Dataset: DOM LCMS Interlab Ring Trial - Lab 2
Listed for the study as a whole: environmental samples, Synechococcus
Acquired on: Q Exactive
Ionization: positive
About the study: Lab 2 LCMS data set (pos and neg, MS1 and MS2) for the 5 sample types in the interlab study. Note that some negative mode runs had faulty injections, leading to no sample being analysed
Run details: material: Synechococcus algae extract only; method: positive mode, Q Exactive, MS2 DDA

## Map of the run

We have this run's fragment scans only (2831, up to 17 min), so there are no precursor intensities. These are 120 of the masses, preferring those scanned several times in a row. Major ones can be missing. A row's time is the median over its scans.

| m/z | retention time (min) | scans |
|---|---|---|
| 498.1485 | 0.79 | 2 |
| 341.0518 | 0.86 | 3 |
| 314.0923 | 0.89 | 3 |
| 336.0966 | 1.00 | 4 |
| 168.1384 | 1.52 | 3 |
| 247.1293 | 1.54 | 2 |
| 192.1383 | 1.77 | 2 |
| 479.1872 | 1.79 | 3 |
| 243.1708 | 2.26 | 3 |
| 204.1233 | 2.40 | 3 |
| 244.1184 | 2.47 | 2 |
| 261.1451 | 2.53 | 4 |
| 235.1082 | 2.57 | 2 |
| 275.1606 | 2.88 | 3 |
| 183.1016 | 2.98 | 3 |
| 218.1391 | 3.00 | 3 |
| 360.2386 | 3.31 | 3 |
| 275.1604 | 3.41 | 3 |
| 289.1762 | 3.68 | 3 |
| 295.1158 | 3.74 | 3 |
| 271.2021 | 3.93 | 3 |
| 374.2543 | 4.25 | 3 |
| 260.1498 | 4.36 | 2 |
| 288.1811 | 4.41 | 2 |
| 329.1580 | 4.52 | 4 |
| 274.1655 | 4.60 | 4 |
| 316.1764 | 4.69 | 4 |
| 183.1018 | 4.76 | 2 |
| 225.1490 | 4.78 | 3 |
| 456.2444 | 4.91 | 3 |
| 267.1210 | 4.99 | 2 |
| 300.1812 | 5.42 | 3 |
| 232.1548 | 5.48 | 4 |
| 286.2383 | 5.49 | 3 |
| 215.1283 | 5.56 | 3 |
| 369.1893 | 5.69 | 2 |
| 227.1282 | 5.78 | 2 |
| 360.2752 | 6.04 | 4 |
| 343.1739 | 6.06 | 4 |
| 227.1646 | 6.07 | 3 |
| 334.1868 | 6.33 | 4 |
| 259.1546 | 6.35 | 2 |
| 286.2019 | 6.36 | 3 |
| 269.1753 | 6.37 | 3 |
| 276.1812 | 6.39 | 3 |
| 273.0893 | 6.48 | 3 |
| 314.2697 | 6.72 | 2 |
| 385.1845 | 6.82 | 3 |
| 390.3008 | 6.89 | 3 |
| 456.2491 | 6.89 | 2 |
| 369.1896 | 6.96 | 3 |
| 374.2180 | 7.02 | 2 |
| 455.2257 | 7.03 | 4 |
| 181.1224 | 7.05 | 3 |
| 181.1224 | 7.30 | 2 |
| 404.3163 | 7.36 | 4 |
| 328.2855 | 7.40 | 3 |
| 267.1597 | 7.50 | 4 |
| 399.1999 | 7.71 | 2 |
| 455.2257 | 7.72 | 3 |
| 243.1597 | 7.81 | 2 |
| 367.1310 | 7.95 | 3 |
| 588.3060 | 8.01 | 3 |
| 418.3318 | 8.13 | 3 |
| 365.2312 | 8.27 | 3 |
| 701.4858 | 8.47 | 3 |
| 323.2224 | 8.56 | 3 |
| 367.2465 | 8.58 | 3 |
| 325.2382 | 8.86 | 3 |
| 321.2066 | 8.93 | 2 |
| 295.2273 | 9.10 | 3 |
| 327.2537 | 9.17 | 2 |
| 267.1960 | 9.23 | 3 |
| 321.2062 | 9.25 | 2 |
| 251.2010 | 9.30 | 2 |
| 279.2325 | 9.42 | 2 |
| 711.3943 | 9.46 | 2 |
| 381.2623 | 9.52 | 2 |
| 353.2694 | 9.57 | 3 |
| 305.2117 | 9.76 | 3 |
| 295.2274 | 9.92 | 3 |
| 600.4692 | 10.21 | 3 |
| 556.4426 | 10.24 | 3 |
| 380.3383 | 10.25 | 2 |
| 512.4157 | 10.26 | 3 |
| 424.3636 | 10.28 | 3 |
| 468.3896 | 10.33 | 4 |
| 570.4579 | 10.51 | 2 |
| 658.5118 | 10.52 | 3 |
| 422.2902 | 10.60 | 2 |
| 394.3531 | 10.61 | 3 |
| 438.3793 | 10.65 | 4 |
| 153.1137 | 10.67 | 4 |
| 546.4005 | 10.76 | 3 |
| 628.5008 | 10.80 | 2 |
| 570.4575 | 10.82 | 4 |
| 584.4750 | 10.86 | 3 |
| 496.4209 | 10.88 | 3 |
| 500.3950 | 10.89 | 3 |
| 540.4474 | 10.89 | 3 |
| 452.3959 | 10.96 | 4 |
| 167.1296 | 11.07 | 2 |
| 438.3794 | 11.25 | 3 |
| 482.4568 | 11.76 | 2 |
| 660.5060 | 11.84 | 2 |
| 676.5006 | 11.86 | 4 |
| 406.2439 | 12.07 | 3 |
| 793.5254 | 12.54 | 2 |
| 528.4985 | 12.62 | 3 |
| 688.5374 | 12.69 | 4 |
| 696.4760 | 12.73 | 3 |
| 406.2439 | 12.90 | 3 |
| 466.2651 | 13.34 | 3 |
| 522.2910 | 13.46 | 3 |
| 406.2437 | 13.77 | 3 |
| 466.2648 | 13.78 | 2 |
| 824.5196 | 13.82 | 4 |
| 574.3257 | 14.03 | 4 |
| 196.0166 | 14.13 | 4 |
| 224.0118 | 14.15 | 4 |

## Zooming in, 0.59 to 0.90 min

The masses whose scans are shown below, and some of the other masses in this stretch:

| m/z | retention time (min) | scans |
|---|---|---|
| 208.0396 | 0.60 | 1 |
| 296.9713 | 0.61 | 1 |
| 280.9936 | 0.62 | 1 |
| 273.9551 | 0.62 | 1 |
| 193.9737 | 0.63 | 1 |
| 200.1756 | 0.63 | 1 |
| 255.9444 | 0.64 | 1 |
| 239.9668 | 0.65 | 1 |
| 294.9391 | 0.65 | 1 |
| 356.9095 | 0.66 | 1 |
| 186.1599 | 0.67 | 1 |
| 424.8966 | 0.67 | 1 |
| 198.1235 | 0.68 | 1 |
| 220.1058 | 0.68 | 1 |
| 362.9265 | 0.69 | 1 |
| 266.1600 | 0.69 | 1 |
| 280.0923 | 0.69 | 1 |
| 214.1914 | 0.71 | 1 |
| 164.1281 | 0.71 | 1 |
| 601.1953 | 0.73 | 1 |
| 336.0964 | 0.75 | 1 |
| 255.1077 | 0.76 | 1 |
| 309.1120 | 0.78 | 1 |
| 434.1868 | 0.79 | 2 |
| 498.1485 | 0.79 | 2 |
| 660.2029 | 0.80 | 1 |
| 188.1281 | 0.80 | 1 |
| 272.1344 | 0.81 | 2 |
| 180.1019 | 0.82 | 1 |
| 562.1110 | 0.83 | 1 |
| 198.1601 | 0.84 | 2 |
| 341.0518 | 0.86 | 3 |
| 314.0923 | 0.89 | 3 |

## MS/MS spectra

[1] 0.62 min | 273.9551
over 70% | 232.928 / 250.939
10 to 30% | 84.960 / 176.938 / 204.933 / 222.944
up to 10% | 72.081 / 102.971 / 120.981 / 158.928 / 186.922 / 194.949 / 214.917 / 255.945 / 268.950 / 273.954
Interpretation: Likely inorganic or metal-containing ion. (p = 0.80)

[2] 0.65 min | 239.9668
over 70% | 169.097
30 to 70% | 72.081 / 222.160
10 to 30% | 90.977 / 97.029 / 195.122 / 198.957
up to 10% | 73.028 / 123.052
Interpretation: Not annotated.

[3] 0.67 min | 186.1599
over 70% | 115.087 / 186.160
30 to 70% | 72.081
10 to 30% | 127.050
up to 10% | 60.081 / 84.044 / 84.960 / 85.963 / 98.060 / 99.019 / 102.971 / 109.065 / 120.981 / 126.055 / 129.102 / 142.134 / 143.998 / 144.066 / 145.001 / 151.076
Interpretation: Ion formula probably C9H20N3O+. (p = 0.56).
Fragment ions: 60.081 C3H10N+ (C6H10N2O lost) | 72.081 C4H10N+ (C5H10N2O lost) | 115.087 C5H11N2O+ (C4H9N lost) | 186.160 C9H20N3O+ (precursor)

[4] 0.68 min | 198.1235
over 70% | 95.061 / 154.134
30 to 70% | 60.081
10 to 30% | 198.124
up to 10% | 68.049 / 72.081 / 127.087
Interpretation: [M+H]+ of C9H15N3O2, probably Hercynine, C[N+](C)(C)C(Cc1cnc[nH]1)C(=O)[O-]. (p = 0.71). Likely class: Carboxylic acids and derivatives.
Fragment ions: 60.081 C3H10N+ protonated trimethylamine | 95.061 C5H7N2+ (C4H9NO2 lost) | 154.134 C8H16N3+ (CO2 lost) | 198.124 C9H16N3O2+ (precursor)
Ranked candidates for C9H15N3O2 [M+H]+: Hercynine, C[N+](C)(C)C(Cc1cnc[nH]1)C(=O)[O-] (0.71) | none of these (0.29)

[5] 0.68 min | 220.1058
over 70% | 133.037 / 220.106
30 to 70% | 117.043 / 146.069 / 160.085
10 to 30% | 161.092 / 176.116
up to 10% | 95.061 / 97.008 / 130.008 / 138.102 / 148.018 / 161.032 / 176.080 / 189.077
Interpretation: Appears at about the same time as scan 4, and the two masses fit one molecule, C9H15N3O2, as [M+H]+ there and [M+Na]+ here. The ion is then C9H15N3NaO2+.
Fragment ions: 117.043 C5H6N2Na+ (C4H9NO2 lost) | 133.037 C5H6N2NaO+ (C4H9NO lost) | 146.069 C6H9N3Na+ (C3H6O2 lost) | 160.085 C7H11N3Na+ (C2H4O2 lost) | 176.080 C7H11N3NaO+ (C2H4O lost) | 176.116 C8H15N3Na+ (CO2 lost) | 220.106 C9H15N3NaO2+ (precursor)
Ranked candidates for C9H15N3O2 [M+Na]+: Hercynine, C[N+](C)(C)C(Cc1cnc[nH]1)C(=O)[O-] (0.35) | 2-[ethyl(methyl)amino]-3-(1H-imidazol-5-yl)propanoic acid, CCN(C)C(Cc1cnc[nH]1)C(=O)O (0.10) | none of these (0.55)

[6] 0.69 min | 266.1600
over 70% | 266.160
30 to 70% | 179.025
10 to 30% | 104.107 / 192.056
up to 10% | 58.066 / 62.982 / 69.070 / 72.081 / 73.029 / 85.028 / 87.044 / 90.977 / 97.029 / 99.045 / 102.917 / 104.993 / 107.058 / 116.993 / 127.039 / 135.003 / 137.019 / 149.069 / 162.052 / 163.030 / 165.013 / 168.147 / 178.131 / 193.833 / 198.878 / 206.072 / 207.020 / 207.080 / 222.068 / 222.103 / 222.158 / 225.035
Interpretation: Ion formula probably C11H24NO6+. This scan alone may not settle the call.

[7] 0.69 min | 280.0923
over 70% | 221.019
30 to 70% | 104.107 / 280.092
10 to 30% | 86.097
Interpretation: Best structure, with high confidence: Glycero-3-phosphocholine, C[N+](C)(C)CCOP(=O)([O-])OCC(O)CO (C8H20NO6P, [M+Na]+). (p = 0.98). Likely class: Glycerophospholipids.
Fragment ions: 86.097 C5H12N+ (C3H8NaO6P lost) | 104.107 C5H14NO+ choline | 221.019 C5H11NaO6P+ from *CCOP(=O)([O-])OCC(O)CO | 280.092 C8H20NNaO6P+ (precursor)
Ranked candidates for C8H20NO6P [M+Na]+: Glycero-3-phosphocholine, C[N+](C)(C)CCOP(=O)([O-])OCC(O)CO (0.98) | none of these (0.02)

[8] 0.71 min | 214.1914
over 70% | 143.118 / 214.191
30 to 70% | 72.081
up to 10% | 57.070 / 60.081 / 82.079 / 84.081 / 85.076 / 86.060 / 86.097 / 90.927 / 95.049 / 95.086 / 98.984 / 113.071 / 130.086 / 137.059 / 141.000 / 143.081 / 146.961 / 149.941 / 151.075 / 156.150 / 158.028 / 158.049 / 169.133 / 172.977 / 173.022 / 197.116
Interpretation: Low-mass fragments fit 143.118 C7H15N2O+, 85.076 C4H9N2+, 72.081 C4H10N+. Tentative formulas, best first: C11H24N3O+ 0.37.

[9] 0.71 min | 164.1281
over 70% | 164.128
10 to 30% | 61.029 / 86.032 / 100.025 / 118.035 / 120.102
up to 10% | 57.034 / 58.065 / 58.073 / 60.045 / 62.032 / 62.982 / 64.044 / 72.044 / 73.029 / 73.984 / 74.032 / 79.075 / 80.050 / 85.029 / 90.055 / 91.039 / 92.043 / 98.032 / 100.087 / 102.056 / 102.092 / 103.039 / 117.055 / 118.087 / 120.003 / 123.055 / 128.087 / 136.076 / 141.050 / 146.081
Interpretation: Ion formula probably C7H18NO3+. The call may need more than this one scan.

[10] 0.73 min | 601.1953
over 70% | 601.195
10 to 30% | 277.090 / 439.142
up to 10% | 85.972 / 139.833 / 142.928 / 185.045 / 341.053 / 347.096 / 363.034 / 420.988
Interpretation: Tentatively OCC(O)COC1OC(CO)C(O)C(OC2OC(CO)C(OC3OC(CO)C(O)C(O)C3O)C(O)C2O)C1O or a related isomer (C21H38O18, [M+Na]+). (p = 0.50). Likely class: Glycerolipids.
Fragment ions: 277.090 C9H18NaO8+ | 347.096 C12H20NaO10+ | 439.142 C15H28NaO13+ (C6H10O5 lost) | 601.195 C21H38NaO18+ (precursor)

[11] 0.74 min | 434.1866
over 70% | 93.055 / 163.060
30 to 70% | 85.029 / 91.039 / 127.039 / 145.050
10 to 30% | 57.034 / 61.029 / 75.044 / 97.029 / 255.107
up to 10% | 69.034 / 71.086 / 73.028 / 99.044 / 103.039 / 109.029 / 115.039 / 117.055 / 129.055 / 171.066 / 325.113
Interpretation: Ion C15H32NO13+, likely [M+NH4]+ of C15H28O13; structure open. (p = 0.99).
Fragment ions: 57.034 C3H5O+ | 61.029 C2H5O2+ | 73.028 C3H5O2+ | 75.044 C3H7O2+ | 85.029 C4H5O2+ | 91.039 C3H7O3+ | 93.055 C3H9O3+ | 97.029 C5H5O2+ | 127.039 C6H7O3+ | 145.050 C6H9O4+ | 163.060 C6H11O5+ | 255.107 C9H19O8+ (C6H13NO5 lost)
Ranked candidates for C15H28O13 [M+NH4]+: OCC(O)COC1OC(COC2OC(CO)C(O)C(O)C2O)C(O)C(O)C1O (0.09) | OCC1OC(OCC(O)COC2OC(CO)C(O)C(O)C2O)C(O)C(O)C1O (0.05) | 2-(D-glucopyranosyloxy)-3-hydroxypropyl D-galactopyranoside, OCC(COC1OC(CO)C(O)C(O)C1O)OC1OC(CO)C(O)C(O)C1O (0.04) | none of these (0.82)

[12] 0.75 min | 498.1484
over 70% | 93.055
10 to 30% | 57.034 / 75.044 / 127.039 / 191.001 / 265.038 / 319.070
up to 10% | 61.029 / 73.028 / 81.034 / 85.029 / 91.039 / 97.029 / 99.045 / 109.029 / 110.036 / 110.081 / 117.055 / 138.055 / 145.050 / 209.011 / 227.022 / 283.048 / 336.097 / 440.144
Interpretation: Ion C15H32NO15S+, likely [M+NH4]+ of C15H28O15S; structure open. (p = 0.92). Likely class: Glycerolipids.
Fragment ions: 57.034 C3H5O+ | 75.044 C3H7O2+ | 85.029 C4H5O2+ | 93.055 C3H9O3+ | 109.029 C6H5O2+ | 127.039 C6H7O3+ | 191.001 C6H7O5S+ | 209.011 C6H9O6S+ | 265.038 C9H13O7S+ | 319.070 C9H19O10S+ (C6H13NO5 lost)

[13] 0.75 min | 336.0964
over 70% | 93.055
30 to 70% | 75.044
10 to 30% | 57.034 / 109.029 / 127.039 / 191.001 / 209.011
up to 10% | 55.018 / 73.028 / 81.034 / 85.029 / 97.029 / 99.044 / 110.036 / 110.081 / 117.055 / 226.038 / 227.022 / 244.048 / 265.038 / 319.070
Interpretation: The ion is C9H22NO10S+. (p = 0.97). Likely class: Glycerolipids.
Fragment ions: 57.034 C3H5O+ | 75.044 C3H7O2+ | 85.029 C4H5O2+ | 93.055 C3H9O3+ | 109.029 C6H5O2+ | 127.039 C6H7O3+ | 191.001 C6H7O5S+ | 209.011 C6H9O6S+ | 265.038 C9H13O7S+ | 319.070 C9H19O10S+ (NH3 lost)

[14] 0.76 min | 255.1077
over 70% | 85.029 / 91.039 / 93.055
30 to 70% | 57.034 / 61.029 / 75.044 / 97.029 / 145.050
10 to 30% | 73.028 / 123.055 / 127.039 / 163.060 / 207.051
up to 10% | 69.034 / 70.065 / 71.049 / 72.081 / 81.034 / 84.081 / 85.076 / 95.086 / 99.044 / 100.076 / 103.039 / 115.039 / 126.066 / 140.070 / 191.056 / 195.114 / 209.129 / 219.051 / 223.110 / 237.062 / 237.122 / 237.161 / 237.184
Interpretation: Ion C9H19O8+, likely [M+H]+ of C9H18O8; structure open. (p = 0.96).
Fragment ions: 57.034 C3H5O+ (C6H14O7 lost) | 61.029 C2H5O2+ (C7H14O6 lost) | 69.034 C4H5O+ | 73.028 C3H5O2+ (C6H14O6 lost) | 75.044 C3H7O2+ (C6H12O6 lost) | 85.029 C4H5O2+ | 91.039 C3H7O3+ (C6H12O5 lost) | 93.055 C3H9O3+ (C6H10O5 lost) | 97.029 C5H5O2+ | 99.044 C5H7O2+ | 115.039 C5H7O3+ | 127.039 C6H7O3+ | 145.050 C6H9O4+ | 163.060 C6H11O5+ (C3H8O3 lost)
Ranked candidates for C9H18O8 [M+H]+: OCC(O)COC1OC(CO)C(O)C(O)C1O (0.52) | 2-(alpha-galactosyl)glycerol, OCC(CO)OC1OC(CO)C(O)C(O)C1O (0.23) | OCC(O)COC1(O)COC(C(O)CO)C1O (0.03) | none of these (0.22)

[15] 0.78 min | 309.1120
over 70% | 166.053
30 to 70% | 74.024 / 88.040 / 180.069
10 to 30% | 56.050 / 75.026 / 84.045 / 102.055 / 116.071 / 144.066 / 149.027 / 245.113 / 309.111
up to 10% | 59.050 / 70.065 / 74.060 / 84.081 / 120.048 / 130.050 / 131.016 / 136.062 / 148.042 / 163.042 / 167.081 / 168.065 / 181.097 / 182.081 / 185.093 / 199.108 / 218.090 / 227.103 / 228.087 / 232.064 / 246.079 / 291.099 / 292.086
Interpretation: The ion is C11H21N2O6S+. (p = 0.99). Likely class: Carboxylic acids and derivatives.
Fragment ions: 56.050 C3H6N+ | 74.024 C2H4NO2+ | 75.026 C3H7S+ | 84.045 C4H6NO+ | 88.040 C3H6NO2+ | 102.055 C4H8NO2+ | 116.071 C5H10NO2+ (C6H11NO4S lost) | 144.066 C6H10NO3+ (C5H11NO3S lost) | 149.027 C5H9O3S+ (C6H12N2O3 lost) | 163.042 C6H11O3S+ (C5H10N2O3 lost) | 166.053 C5H12NO3S+ (C6H9NO3 lost) | 168.065 C8H10NO3+ | 180.069 C6H14NO3S+ (C5H7NO3 lost) | 182.081 C9H12NO3+ | 228.087 C10H14NO5+ | 245.113 C10H17N2O5+ (CH4OS lost) | 309.111 C11H21N2O6S+ (precursor)

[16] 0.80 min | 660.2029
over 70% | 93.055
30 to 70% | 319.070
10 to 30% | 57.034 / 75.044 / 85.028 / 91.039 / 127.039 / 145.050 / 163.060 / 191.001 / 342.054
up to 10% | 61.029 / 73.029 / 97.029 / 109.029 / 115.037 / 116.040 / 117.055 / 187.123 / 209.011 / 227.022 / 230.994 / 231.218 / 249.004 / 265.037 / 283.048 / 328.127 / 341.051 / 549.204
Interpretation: Low-mass fragments fit 145.050 C6H9O4+, 127.039 C6H7O3+, 93.055 C3H9O3+, 91.039 C3H7O3+, 85.028 C4H5O2+, 75.044 C3H7O2+, 57.034 C3H5O+.

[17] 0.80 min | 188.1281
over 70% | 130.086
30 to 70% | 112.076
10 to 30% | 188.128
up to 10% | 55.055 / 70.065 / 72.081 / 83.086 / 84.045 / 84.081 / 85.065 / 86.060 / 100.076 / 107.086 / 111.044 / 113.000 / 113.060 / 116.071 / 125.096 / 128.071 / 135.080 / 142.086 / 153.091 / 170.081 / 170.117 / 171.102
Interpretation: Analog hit: 1-Acetylpiperidine-4-carboxylic acid | CC(=O)N1CCC(C(=O)O)CC1 | [M+H]+ | delta +16.0313 | +CH4. Ion C9H18NO3+, neutral C9H17NO3. Treat the relationship as a lead only.
Fragment ions: 55.055 C4H7+ (C5H11NO3 lost) | 72.081 C4H10N+ (C5H8O3 lost) | 83.086 C6H11+ (C3H7NO3 lost) | 84.045 C4H6NO+ (C5H12O2 lost) | 84.081 C5H10N+ (C4H8O3 lost) | 85.065 C5H9O+ (C4H9NO2 lost) | 100.076 C5H10NO+ (C4H8O2 lost) | 112.076 C6H10NO+ (C3H8O2 lost) | 130.086 C6H12NO2+ (C3H6O lost) | 170.117 C9H16NO2+ (H2O lost) | 188.128 C9H18NO3+ (precursor)

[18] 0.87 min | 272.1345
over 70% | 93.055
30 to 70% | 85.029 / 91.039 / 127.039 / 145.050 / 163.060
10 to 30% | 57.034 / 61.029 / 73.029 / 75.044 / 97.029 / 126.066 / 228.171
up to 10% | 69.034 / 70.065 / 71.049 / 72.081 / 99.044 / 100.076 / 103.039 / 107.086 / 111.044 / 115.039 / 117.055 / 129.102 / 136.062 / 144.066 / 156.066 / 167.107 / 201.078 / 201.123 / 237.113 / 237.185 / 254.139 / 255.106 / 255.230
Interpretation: Elutes with scan 14, and the two masses fit one molecule, C9H18O8, as [M+H]+ there and [M+NH4]+ here. Tentatively 2-(alpha-galactosyl)glycerol, OCC(CO)OC1OC(CO)C(O)C(O)C1O or a related isomer (C9H18O8, [M+NH4]+). (p = 0.61). Likely class: Glycerolipids.
Fragment ions: 57.034 C3H5O+ | 61.029 C2H5O2+ | 73.029 C3H5O2+ | 75.044 C3H7O2+ (C6H15NO6 lost) | 85.029 C4H5O2+ | 91.039 C3H7O3+ (C6H15NO5 lost) | 93.055 C3H9O3+ (C6H13NO5 lost) | 97.029 C5H5O2+ | 127.039 C6H7O3+ | 145.050 C6H9O4+ | 163.060 C6H11O5+

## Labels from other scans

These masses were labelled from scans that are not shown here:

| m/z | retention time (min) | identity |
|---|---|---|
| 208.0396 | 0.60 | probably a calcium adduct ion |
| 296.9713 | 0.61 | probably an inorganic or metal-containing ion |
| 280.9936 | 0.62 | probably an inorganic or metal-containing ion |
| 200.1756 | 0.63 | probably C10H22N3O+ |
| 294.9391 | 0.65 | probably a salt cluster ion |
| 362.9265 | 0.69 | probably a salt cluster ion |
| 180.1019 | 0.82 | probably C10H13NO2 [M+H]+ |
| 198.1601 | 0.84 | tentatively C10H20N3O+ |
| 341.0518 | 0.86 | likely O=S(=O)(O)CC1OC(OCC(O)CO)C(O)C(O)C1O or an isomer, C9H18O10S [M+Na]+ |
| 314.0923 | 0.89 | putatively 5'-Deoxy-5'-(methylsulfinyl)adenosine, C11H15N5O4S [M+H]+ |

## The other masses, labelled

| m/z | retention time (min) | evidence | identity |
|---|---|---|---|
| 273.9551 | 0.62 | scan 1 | probably an inorganic or metal-containing ion |
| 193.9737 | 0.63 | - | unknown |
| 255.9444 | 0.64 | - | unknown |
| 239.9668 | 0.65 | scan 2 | unknown |
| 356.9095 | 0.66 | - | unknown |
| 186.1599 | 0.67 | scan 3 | tentatively C9H20N3O+ |
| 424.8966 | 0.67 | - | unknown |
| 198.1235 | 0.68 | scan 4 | likely Hercynine, C9H15N3O2 [M+H]+ |
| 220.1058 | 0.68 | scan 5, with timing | probably [M+Na]+ of the molecule that gives 198.1235 (likely Hercynine) |
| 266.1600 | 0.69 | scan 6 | tentatively C11H24NO6+ |
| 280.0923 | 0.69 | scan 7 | Glycero-3-phosphocholine, C8H20NO6P [M+Na]+ |
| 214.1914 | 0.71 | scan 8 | unknown |
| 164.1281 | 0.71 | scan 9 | tentatively C7H18NO3+ |
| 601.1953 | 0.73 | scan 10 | tentatively OCC(O)COC1OC(CO)C(O)C(OC2OC(CO)C(OC3OC(CO)C(O)C(O)C3O)C(O)C2O)C1O or an isomer, C21H38O18 [M+Na]+ |
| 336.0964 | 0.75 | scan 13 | C9H22NO10S+ |
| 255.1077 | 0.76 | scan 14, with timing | probably [M+H]+ of the molecule that gives 272.1344 (tentatively 2-(alpha-galactosyl)glycerol or an isomer) |
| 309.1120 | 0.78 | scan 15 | C11H21N2O6S+ |
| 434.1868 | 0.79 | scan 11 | probably C15H28O13 [M+NH4]+ |
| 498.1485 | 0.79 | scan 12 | probably C15H28O15S [M+NH4]+ |
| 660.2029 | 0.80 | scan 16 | unknown |
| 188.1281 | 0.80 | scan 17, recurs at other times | probably C9H17NO3 [M+H]+ (perhaps background, or a peak's tail) |
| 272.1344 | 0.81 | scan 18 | tentatively 2-(alpha-galactosyl)glycerol or an isomer, C9H18O8 [M+NH4]+ |
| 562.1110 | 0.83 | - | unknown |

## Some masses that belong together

- At 0.68 min, 2 masses probably come from one molecule, likely Hercynine (C9H15N3O2): 198.1235 [M+H]+ and 220.1058 [M+Na]+.
- At 0.81 min, 2 masses probably come from one molecule, tentatively 2-(alpha-galactosyl)glycerol or an isomer (C9H18O8): 272.1344 [M+NH4]+ and 255.1077 [M+H]+.